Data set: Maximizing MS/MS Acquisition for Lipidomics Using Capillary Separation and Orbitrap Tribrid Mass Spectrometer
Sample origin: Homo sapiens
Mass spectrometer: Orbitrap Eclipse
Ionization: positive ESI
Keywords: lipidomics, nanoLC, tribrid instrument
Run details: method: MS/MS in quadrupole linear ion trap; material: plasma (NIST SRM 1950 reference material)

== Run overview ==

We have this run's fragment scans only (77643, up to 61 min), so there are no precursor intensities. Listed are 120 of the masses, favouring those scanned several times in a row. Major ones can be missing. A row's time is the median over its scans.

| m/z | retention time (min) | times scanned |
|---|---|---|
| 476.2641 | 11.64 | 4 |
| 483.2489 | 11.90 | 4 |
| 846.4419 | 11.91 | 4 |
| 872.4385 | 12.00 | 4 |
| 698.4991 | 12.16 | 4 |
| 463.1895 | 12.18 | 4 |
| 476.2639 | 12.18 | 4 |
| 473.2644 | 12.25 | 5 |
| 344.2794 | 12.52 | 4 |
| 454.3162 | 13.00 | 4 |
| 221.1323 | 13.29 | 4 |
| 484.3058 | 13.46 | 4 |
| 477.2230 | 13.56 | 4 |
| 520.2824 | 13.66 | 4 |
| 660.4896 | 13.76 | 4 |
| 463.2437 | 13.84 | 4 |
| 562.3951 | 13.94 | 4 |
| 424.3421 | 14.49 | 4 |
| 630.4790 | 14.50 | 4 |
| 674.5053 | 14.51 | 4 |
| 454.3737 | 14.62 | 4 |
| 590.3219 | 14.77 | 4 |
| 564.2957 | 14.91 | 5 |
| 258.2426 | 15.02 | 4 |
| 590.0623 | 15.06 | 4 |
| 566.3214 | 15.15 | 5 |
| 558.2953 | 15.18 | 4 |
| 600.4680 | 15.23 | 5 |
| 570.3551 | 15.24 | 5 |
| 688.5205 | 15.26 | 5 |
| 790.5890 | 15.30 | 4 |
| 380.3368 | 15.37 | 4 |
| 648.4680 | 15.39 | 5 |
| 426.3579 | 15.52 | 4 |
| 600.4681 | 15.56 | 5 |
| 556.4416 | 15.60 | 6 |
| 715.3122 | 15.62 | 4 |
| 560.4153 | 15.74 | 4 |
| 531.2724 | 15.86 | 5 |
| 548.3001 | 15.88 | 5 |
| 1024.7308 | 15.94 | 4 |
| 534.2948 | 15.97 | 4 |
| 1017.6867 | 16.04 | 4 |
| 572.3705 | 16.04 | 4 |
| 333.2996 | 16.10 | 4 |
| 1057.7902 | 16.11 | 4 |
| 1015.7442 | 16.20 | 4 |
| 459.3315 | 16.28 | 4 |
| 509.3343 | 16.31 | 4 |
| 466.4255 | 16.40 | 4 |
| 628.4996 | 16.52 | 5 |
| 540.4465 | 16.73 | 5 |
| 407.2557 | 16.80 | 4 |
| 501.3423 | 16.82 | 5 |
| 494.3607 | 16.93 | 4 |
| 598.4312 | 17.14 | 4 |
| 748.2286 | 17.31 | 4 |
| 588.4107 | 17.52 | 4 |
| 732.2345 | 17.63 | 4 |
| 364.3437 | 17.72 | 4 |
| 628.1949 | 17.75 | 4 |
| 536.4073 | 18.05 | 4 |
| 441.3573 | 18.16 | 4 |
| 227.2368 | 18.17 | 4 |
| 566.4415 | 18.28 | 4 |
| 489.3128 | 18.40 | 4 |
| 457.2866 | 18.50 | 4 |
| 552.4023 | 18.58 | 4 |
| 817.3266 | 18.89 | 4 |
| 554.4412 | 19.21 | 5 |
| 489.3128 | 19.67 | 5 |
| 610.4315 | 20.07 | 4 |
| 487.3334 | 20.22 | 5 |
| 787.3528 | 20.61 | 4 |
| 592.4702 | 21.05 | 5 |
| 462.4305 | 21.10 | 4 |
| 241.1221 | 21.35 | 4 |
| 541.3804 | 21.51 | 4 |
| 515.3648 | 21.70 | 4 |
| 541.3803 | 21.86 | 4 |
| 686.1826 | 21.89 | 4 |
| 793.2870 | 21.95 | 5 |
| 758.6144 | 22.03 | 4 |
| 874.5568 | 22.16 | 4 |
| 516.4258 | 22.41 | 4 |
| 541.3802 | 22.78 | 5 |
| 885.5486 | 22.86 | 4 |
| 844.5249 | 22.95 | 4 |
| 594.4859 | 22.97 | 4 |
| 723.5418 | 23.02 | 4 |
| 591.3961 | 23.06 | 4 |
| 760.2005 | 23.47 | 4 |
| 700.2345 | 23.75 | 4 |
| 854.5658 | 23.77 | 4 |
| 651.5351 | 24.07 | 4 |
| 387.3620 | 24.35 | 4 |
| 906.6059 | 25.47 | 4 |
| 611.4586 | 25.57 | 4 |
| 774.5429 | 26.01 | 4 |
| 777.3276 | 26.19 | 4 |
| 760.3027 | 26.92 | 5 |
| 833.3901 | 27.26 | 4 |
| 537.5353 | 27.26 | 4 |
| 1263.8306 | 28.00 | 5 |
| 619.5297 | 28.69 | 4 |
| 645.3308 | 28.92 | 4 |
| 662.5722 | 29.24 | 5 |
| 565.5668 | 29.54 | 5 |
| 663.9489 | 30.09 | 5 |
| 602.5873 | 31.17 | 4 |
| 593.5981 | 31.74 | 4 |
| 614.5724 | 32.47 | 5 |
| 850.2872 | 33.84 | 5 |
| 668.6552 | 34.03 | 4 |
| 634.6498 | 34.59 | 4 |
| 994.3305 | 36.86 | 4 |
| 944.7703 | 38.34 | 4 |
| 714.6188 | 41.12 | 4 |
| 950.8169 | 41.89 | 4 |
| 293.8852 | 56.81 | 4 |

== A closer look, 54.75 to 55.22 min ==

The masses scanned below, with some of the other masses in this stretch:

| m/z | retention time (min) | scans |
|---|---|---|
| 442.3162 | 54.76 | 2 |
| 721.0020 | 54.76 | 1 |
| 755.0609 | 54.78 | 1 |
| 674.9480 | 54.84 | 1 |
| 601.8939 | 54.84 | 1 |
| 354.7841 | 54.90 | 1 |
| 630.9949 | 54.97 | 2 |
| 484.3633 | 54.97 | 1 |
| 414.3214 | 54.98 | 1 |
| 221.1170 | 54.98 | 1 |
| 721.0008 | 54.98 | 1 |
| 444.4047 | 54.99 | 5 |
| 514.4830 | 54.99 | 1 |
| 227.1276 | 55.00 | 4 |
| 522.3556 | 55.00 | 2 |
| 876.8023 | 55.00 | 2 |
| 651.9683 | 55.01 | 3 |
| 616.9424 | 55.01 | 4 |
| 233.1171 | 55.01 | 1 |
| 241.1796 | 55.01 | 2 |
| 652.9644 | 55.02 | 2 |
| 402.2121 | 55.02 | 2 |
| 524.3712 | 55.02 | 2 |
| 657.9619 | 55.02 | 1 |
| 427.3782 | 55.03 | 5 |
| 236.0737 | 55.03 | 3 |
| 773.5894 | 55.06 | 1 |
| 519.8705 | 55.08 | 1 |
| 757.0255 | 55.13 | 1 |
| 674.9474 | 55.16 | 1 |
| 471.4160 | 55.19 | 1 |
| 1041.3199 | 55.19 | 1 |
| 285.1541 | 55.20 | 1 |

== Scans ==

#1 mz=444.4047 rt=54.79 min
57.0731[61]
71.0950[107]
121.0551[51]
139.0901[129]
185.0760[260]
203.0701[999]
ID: Ion formula probably C26H54NO4+.

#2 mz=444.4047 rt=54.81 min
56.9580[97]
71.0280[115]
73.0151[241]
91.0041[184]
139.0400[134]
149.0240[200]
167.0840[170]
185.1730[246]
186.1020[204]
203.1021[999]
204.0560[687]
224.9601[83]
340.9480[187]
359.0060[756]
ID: Ion formula probably C26H54NO4+. Some main peaks are unassigned, so the spectrum may be mixed.

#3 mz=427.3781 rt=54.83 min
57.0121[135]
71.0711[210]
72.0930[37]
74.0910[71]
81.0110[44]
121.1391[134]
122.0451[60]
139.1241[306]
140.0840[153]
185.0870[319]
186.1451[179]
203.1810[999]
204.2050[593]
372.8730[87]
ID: Ion formula C26H51O4+; adduct and structure open. This scan alone may not settle the call. Some main peaks are unassigned, so the spectrum may be mixed.

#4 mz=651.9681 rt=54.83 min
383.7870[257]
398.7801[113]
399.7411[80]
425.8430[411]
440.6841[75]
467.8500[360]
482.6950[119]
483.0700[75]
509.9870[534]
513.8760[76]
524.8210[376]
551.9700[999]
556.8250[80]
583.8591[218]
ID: Reads as inorganic or metal-containing ion.

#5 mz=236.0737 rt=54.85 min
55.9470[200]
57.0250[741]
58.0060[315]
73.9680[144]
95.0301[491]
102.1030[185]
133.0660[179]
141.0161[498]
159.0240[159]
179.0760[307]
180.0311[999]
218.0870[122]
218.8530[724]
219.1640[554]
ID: Formula: undetermined. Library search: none.

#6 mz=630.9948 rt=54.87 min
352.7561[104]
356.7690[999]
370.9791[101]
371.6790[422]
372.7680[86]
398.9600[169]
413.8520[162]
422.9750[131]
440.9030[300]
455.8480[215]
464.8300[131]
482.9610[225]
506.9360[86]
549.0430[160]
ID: Reads as inorganic or metal-containing ion.

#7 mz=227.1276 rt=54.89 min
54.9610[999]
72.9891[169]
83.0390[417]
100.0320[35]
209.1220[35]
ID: Ion formula C12H19O4+; adduct and structure open. This scan alone may not settle the call. Some main peaks are unassigned, so the spectrum may be mixed.

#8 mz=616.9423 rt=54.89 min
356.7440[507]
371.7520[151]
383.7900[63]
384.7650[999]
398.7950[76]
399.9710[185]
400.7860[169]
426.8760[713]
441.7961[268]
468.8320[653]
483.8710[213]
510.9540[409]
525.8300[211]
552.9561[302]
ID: Reads as inorganic or metal-containing ion.

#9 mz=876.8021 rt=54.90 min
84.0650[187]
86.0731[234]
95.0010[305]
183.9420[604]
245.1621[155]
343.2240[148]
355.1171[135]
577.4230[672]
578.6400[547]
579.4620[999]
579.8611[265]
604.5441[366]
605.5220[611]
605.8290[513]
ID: Ion formula probably C55H106NO6+.

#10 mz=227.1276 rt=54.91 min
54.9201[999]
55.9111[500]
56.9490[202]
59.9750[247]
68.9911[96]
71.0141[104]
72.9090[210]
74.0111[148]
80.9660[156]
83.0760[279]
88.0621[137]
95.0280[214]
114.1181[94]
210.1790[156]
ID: Ion formula C12H19O4+; adduct and structure open. This scan alone may not settle the call. Some main peaks are unassigned, so the spectrum may be mixed.

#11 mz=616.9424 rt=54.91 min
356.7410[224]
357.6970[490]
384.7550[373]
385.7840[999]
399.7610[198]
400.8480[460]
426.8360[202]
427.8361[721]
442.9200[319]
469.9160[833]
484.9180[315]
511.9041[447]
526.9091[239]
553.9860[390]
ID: Reads as inorganic or metal-containing ion.

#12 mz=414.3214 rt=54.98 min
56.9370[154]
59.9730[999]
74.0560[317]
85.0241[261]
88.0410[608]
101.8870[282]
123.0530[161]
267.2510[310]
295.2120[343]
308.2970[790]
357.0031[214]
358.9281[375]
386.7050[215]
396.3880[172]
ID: Ion formula probably C23H44NO5+. Some main peaks are unassigned, so the spectrum may be mixed.

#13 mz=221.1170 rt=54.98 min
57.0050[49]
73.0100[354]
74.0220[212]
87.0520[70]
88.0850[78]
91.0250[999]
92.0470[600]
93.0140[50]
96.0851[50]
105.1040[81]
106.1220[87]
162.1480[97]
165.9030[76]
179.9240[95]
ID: Ion formula probably C13H17O3+. This scan alone may not settle the call. Some main peaks are unassigned, so the spectrum may be mixed.

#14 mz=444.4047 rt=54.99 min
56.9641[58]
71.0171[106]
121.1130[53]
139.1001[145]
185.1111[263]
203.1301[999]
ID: Ion formula probably C26H54NO4+.

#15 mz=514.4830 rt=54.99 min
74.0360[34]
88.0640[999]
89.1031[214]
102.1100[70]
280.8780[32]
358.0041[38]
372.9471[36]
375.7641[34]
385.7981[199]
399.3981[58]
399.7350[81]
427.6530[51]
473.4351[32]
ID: Ion formula probably C31H64NO4+. This scan alone may not settle the call. Some main peaks are unassigned, so the spectrum may be mixed.

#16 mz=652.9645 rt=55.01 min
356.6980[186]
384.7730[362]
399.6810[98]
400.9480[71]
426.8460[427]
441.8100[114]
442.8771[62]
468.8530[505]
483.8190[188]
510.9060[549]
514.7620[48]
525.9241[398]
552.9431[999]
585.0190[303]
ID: Reads as inorganic or metal-containing ion.

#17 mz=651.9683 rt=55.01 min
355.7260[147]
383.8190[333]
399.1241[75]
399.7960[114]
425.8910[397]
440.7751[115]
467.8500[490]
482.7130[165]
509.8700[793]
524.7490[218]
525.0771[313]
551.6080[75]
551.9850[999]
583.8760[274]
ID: Reads as inorganic or metal-containing ion.

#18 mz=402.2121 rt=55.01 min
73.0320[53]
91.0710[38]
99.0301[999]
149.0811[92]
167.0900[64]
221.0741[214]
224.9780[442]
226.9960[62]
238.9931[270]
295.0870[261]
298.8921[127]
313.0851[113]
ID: Reads as siloxane background ion. This scan alone may not settle the call.

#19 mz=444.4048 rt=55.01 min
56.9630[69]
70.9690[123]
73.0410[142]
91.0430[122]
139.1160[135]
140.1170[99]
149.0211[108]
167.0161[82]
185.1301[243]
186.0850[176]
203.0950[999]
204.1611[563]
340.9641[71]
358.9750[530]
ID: Ion formula probably C26H54NO4+.

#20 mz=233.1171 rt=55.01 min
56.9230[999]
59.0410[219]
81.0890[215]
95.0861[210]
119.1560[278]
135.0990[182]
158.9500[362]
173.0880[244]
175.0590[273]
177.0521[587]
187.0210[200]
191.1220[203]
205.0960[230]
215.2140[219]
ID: Ion formula probably C14H17O3+. Another ion of the same compound would help confirm this. Some main peaks are unassigned, so the spectrum may be mixed.

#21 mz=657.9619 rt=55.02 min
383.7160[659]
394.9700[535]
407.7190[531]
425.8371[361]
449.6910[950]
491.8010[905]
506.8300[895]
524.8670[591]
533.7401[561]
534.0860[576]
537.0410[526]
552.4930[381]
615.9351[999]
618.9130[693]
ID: Reads as inorganic or metal-containing ion.

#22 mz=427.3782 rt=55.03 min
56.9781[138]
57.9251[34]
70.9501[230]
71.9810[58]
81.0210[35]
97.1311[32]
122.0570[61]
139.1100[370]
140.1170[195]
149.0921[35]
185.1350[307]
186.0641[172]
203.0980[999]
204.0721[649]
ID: Ion formula C26H51O4+; adduct and structure open. This scan alone may not settle the call. Some main peaks are unassigned, so the spectrum may be mixed.

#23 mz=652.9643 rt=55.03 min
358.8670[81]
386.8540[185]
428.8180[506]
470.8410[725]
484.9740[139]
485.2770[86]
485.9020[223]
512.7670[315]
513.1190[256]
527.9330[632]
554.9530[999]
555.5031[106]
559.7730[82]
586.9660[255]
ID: Reads as inorganic or metal-containing ion.

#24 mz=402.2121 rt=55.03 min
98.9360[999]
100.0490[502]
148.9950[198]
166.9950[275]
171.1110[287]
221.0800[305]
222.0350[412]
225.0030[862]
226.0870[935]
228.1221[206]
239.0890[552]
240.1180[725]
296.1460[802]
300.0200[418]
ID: Reads as siloxane background ion. This scan alone may not settle the call.

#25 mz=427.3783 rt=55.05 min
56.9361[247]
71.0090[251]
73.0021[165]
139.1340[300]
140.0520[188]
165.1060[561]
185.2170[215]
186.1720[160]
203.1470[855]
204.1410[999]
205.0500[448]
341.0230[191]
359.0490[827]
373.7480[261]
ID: Ion formula probably C26H51O4+. Some main peaks are unassigned, so the spectrum may be mixed.

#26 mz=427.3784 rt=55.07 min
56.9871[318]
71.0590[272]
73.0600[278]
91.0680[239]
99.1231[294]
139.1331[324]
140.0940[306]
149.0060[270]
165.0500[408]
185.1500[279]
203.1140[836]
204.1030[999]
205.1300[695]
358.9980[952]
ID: Ion formula C26H51O4+; adduct and structure open. This scan alone may not settle the call. Some main peaks are unassigned, so the spectrum may be mixed.

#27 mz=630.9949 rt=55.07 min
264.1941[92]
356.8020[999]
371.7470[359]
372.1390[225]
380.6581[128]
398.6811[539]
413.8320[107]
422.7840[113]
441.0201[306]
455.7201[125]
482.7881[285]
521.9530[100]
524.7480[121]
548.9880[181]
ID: Reads as inorganic or metal-containing ion.

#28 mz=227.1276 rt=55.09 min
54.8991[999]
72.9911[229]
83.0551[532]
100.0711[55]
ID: Ion formula C12H19O4+; adduct and structure open. This scan alone may not settle the call. Some main peaks are unassigned, so the spectrum may be mixed.

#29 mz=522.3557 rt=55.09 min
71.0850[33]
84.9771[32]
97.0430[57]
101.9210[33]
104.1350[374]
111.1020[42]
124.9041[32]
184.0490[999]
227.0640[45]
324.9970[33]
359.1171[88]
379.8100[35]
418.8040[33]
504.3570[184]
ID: Ion formula probably C26H53NO7P+.

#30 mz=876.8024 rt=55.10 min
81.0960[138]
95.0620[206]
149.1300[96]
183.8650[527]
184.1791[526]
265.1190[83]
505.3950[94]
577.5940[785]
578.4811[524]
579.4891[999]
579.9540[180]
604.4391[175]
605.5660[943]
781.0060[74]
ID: Ion formula probably C55H106NO6+.

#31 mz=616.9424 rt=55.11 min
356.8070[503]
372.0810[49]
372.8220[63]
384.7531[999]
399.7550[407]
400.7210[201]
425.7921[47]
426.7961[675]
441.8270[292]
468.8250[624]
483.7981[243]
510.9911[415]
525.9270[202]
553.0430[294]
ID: Reads as inorganic or metal-containing ion.

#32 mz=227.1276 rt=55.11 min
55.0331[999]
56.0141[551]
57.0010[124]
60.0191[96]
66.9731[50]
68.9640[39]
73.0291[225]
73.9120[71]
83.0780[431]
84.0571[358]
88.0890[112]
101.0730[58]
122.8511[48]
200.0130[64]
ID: Ion formula C12H19O4+; adduct and structure open. This scan alone may not settle the call. Some main peaks are unassigned, so the spectrum may be mixed.

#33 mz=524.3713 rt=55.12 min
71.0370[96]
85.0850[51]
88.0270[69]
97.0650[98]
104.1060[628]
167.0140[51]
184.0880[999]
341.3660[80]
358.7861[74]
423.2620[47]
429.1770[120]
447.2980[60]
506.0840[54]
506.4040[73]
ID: Ion formula C26H55NO7P+; adduct and structure open. Likely class: Glycerophospholipids.
Annotated peaks: 97.0650 C6H9O+; 104.1060 C5H14NO+

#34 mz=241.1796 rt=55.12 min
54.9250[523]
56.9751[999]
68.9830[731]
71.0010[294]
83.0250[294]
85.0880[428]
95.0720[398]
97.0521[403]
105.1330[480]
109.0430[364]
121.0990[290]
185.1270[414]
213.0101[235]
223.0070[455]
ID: Formula: undetermined. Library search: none.

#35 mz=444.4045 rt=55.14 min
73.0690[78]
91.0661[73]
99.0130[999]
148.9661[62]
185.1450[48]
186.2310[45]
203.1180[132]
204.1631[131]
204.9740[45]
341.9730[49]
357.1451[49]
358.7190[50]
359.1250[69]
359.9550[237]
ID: Ion formula C26H54NO4+; adduct and structure open. This scan alone may not settle the call. Some main peaks are unassigned, so the spectrum may be mixed.

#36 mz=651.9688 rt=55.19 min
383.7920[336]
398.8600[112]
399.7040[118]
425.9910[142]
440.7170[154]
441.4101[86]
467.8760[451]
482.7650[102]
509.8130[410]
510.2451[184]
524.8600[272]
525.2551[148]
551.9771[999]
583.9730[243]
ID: Reads as inorganic or metal-containing ion.

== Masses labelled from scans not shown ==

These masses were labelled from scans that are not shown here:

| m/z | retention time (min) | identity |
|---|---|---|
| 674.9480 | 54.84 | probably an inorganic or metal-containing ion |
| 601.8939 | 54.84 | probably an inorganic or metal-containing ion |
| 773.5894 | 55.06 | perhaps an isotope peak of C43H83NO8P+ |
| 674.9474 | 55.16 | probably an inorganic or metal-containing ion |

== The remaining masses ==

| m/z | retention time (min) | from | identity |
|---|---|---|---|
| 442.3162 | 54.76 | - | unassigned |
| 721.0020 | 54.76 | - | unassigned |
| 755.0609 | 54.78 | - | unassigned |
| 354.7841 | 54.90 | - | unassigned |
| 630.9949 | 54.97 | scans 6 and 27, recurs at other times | probably an inorganic or metal-containing ion (perhaps background, or a peak's tail) |
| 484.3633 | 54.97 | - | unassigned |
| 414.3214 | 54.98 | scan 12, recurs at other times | tentatively C23H44NO5+ (the spectrum may be mixed) (perhaps background, or a peak's tail) |
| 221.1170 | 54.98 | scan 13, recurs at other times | tentatively C13H17O3+ (the spectrum may be mixed) (perhaps background, or a peak's tail) |
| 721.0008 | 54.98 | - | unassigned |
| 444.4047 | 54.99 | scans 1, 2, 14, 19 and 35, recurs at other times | tentatively C26H54NO4+ (perhaps background, or a peak's tail) |
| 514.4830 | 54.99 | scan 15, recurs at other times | tentatively C31H64NO4+ (the spectrum may be mixed) (perhaps background, or a peak's tail) |
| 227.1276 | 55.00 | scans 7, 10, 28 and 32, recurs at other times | probably C12H19O4+ (the spectrum may be mixed) (perhaps background, or a peak's tail) |
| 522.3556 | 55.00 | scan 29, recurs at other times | tentatively C26H53NO7P+ (perhaps background, or a peak's tail) |
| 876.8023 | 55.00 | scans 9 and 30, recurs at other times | tentatively C55H106NO6+ (perhaps background, or a peak's tail) |
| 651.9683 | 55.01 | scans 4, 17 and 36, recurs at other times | probably an inorganic or metal-containing ion (perhaps background, or a peak's tail) |
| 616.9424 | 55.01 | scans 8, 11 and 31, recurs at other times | probably an inorganic or metal-containing ion (perhaps background, or a peak's tail) |
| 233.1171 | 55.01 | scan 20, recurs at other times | tentatively C14H17O3+ (the spectrum may be mixed) (perhaps background, or a peak's tail) |
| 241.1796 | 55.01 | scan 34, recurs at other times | unassigned (perhaps background, or a peak's tail) |
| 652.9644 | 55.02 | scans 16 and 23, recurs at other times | probably an inorganic or metal-containing ion (perhaps background, or a peak's tail) |
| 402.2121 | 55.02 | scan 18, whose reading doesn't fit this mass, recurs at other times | unassigned (perhaps background, or a peak's tail) |
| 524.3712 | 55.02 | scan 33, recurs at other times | C26H55NO7P+ (perhaps background, or a peak's tail) |
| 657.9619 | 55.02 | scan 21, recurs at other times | probably an inorganic or metal-containing ion (perhaps background, or a peak's tail) |
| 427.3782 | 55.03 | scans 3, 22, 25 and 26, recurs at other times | probably C26H51O4+ (the spectrum may be mixed) (perhaps background, or a peak's tail) |
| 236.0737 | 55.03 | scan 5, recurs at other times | unassigned (perhaps background, or a peak's tail) |
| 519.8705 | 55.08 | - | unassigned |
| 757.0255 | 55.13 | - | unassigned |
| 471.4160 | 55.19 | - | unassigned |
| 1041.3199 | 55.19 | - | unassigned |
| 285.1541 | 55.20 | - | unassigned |